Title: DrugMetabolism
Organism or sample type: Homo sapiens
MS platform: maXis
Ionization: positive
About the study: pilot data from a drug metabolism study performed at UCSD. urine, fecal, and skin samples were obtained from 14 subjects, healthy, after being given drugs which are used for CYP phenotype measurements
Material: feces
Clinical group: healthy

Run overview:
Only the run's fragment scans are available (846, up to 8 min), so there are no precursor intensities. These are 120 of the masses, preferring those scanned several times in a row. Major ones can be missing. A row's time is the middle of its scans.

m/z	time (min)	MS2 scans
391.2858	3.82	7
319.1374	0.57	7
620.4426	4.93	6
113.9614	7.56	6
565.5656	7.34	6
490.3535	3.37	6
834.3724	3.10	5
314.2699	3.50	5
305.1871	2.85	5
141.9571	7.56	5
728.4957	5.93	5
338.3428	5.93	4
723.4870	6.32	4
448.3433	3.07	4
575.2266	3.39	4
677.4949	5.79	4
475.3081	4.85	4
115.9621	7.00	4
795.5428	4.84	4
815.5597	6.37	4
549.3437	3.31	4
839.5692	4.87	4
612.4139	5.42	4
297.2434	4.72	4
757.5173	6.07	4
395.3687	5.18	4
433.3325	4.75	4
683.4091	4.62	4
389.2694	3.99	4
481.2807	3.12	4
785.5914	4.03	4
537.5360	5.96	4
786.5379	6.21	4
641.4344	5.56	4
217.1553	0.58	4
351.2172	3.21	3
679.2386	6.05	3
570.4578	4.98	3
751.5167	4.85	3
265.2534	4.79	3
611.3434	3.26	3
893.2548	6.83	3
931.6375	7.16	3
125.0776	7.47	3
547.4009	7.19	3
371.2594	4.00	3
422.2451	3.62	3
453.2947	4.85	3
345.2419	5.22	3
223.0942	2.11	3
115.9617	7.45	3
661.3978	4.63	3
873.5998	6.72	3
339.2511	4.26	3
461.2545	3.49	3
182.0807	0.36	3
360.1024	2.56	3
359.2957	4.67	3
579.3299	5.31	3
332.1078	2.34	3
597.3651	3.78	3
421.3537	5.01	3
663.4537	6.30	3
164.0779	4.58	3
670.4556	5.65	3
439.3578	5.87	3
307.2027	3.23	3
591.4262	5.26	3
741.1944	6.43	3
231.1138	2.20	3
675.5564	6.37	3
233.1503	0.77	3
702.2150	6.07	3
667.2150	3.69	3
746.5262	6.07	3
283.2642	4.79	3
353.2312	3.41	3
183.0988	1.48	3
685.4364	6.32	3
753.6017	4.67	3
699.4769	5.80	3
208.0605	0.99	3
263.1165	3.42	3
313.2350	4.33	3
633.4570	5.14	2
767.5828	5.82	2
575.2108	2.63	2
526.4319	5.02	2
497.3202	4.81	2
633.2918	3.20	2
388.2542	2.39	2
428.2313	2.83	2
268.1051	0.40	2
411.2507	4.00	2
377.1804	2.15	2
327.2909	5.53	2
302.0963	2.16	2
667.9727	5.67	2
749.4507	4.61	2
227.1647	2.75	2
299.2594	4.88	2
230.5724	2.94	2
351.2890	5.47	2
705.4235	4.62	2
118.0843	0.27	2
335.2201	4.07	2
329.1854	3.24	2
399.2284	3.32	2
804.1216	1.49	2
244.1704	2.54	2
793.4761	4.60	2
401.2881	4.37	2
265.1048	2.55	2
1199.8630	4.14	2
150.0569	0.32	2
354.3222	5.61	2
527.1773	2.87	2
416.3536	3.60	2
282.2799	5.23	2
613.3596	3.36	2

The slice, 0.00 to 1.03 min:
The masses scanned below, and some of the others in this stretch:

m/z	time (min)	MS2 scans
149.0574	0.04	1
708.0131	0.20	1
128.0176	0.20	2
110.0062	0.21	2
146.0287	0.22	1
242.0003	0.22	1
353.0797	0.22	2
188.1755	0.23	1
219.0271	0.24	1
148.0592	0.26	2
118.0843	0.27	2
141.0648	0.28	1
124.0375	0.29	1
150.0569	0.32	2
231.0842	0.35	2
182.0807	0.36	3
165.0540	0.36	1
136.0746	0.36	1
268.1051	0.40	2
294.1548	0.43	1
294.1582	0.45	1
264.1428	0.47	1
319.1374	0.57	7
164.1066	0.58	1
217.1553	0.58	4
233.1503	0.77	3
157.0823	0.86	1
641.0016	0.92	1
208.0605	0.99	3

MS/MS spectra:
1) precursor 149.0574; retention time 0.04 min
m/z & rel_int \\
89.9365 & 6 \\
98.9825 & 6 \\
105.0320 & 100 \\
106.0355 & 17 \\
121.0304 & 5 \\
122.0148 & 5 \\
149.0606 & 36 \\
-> Composition C7H10NaO2+; not identified further. This scan alone may not settle the call.

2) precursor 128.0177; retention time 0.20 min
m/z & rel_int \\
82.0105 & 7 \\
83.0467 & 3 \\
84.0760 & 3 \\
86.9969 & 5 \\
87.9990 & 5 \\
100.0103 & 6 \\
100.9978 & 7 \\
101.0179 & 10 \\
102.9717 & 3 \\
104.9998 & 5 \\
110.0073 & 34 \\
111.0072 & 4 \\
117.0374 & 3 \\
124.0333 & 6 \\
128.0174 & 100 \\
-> Composition C5H6NOS+; not identified further. This scan alone may not settle the call.

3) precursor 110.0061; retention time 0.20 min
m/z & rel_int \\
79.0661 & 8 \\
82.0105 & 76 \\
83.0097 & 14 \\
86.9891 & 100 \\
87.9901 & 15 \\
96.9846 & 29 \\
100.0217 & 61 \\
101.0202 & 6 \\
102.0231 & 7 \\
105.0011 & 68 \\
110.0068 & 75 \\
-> Composition C5H4NS+; not identified further. This ion alone may not settle the call. Some main peaks are unassigned, so the spectrum may be mixed.

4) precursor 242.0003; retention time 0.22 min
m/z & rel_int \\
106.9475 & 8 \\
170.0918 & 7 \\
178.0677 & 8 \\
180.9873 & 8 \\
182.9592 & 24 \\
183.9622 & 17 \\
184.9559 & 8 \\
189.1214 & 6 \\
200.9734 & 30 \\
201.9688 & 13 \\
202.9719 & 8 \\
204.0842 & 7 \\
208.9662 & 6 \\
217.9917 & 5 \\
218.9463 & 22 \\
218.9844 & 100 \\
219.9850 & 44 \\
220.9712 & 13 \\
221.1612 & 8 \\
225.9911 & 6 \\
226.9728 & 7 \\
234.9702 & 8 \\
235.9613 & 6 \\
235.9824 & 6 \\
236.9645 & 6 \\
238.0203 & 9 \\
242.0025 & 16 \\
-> Reads as inorganic or metal-containing ion.

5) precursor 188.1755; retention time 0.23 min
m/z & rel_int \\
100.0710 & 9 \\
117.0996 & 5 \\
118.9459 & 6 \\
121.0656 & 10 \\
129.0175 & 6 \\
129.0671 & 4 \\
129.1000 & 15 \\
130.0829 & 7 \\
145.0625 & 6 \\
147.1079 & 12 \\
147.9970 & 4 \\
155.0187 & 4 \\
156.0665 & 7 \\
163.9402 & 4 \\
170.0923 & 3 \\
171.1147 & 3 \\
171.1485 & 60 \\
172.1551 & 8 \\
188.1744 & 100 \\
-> Ion formula probably C9H22N3O+.
Peaks:
- 129.1000 C6H13N2O+ loss of C3H9N
- 171.1485 C9H19N2O+ loss of NH3
- 188.1744 precursor

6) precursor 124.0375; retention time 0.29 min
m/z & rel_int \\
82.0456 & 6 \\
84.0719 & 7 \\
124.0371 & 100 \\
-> Ion formula probably C4H7NNaO2+. This scan alone may not settle the call.

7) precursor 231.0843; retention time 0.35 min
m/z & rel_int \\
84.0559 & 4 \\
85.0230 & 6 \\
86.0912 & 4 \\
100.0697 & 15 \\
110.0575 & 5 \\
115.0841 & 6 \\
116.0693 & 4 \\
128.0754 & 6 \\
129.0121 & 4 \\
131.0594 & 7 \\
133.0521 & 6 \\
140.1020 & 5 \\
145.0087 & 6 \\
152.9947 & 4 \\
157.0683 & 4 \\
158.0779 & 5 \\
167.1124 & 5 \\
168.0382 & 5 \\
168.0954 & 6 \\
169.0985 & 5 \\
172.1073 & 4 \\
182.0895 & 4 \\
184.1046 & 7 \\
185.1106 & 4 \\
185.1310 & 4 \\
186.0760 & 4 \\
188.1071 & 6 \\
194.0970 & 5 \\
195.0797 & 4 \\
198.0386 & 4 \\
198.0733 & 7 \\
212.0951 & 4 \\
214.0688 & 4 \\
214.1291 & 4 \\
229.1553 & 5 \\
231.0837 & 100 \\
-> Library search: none. No confident formula.

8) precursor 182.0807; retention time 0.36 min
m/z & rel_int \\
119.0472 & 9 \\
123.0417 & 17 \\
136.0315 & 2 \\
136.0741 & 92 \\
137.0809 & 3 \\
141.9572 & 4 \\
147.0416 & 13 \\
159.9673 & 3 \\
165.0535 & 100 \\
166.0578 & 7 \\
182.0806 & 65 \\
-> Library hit: Tyrosine; C9H11NO3; [M+H]+; C(=O)(O)C(N)Cc1ccc(O)cc1. Compound class: Organic acids and derivatives / Carboxylic acids and derivatives.
Peaks:
- 119.0472 C8H7O+ loss of CH5NO2
- 136.0741 C8H10NO+ loss of CH2O2
- 165.0535 C9H9O3+ loss of NH3
- 182.0806 precursor

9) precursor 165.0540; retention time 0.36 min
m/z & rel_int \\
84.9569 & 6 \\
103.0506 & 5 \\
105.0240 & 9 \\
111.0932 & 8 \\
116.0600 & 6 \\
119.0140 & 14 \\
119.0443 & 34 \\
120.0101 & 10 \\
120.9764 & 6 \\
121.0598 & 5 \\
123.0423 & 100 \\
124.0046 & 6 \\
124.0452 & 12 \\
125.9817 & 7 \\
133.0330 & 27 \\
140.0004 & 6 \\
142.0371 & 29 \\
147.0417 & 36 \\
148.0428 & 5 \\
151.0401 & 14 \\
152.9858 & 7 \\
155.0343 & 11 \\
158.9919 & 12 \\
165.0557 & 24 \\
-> Elutes with scan 8, and together they fit one molecule, C9H11NO3, as [M+H]+ there and [M+H-NH3]+ here. That would make the ion C9H9O3+.

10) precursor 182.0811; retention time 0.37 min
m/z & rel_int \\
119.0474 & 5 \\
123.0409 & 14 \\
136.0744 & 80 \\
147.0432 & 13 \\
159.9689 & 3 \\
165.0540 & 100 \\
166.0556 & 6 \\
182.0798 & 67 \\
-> C9H11NO3, seen as [M+H]+. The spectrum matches Tyrosine, NC(Cc1ccc(O)cc1)C(=O)O (MSI level 2). Belongs to Organic acids and derivatives / Carboxylic acids and derivatives.
Peaks:
- 119.0474 C8H7O+ loss of CH5NO2
- 136.0744 C8H10NO+ loss of CH2O2
- 147.0432 C9H7O2+ loss of H2O + NH3
- 165.0540 C9H9O3+ loss of NH3
- 182.0798 precursor

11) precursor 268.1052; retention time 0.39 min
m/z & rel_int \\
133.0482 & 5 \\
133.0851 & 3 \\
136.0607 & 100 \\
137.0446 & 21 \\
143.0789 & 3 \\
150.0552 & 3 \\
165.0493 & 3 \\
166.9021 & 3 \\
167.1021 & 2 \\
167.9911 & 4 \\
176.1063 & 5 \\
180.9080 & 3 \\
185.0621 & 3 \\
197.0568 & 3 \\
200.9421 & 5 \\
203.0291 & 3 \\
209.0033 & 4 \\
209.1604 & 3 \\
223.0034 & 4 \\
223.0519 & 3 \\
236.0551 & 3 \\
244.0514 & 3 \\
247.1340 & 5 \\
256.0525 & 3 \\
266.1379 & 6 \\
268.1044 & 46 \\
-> Ion formula probably C10H14N5O4+. Likely class: Purine nucleosides.
Peaks:
- 133.0482 C5H9O4+
- 136.0607 C5H6N5+
- 137.0446 C5H5N4O+
- 268.1044 precursor
Chance of each structure for C10H13N5O4 [M+H]+:
- Adenosine, Nc1ncnc2c1ncn2C1OC(CO)C(O)C1O 22%
- not listed 78%

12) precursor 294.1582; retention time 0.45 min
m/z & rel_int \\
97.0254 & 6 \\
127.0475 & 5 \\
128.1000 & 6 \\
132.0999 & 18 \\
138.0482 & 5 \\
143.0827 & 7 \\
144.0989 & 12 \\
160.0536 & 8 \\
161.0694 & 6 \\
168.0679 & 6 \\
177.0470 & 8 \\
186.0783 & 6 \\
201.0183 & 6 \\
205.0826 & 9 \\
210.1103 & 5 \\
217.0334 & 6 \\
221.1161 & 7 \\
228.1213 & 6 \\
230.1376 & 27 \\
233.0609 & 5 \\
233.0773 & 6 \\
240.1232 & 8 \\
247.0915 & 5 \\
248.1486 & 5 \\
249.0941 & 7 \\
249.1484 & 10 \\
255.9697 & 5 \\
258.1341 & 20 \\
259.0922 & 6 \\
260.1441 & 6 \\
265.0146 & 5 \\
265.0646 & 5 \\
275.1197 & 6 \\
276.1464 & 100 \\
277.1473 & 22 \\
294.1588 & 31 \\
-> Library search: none. No confident formula. Mass differences fit H2O to 276.1464, 2 H2O to 258.1341.

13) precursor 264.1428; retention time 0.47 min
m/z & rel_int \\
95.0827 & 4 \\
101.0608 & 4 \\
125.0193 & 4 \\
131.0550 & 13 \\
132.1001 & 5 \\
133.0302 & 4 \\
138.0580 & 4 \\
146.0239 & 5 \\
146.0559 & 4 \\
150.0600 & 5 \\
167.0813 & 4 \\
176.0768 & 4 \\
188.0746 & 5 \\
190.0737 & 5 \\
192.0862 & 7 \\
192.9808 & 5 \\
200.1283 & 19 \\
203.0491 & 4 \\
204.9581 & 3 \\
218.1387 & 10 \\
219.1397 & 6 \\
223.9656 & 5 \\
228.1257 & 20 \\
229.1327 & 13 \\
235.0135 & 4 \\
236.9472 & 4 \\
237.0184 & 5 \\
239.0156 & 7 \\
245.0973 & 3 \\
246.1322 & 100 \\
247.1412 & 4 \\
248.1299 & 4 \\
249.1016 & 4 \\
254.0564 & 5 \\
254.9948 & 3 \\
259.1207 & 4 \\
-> Ion C11H22NO6+, likely [M+H]+ of C11H21NO6; structure open. This scan alone may not settle the call.
Peaks:
- 132.1001 C6H14NO2+
- 192.0862 C7H14NO5+ loss of C4H8O
- 200.1283 C10H18NO3+ loss of CH2O2 + H2O
- 218.1387 C10H20NO4+ loss of CH2O2
- 246.1322 C11H20NO5+ loss of H2O

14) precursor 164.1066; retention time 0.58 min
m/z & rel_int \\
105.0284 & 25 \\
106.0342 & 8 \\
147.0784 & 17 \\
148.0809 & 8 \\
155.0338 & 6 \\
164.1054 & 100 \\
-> Composition C10H14NO+; not identified further.

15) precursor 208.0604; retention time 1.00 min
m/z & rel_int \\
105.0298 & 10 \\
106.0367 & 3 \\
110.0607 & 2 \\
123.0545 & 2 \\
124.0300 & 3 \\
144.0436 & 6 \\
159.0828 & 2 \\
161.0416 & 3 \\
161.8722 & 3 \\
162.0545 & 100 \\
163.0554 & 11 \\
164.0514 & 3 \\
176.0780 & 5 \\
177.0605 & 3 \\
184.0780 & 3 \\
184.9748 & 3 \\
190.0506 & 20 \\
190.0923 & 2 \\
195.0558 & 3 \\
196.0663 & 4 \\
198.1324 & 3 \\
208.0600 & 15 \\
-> Ion formula probably C10H10NO4+. This scan alone may not settle the call.
Peaks:
- 144.0436 C9H6NO+ loss of CH2O2 + H2O
- 162.0545 C9H8NO2+ loss of CH2O2
- 190.0506 C10H8NO3+ loss of H2O
- 208.0600 precursor

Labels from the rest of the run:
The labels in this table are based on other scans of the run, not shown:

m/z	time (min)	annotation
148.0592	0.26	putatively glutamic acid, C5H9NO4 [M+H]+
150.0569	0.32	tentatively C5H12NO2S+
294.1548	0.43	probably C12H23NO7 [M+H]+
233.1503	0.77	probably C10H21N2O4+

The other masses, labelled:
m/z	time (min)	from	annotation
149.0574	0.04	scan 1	probably C7H10NaO2+
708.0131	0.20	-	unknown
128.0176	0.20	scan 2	probably C5H6NOS+
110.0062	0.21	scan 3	probably C5H4NS+ (the spectrum may be mixed)
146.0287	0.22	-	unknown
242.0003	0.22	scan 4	probably an inorganic or metal-containing ion
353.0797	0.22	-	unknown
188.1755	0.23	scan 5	tentatively C9H22N3O+
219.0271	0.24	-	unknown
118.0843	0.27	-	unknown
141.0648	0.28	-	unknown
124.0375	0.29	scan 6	tentatively C4H7NNaO2+
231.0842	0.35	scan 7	unknown
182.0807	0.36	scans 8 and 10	putatively Tyrosine, C9H11NO3 [M+H]+
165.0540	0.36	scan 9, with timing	probably [M+H-NH3]+ of the molecule that gives 182.0807 (putatively Tyrosine)
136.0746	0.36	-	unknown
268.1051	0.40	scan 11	tentatively C10H14N5O4+
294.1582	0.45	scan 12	unknown
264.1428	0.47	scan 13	probably C11H21NO6 [M+H]+
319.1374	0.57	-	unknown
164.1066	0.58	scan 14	probably C10H14NO+
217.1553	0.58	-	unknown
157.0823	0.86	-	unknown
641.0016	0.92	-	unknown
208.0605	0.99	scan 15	tentatively C10H10NO4+

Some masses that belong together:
- At 0.36 min, 2 masses probably come from one molecule, putatively Tyrosine (C9H11NO3): 182.0807 [M+H]+ and 165.0540 [M+H-NH3]+.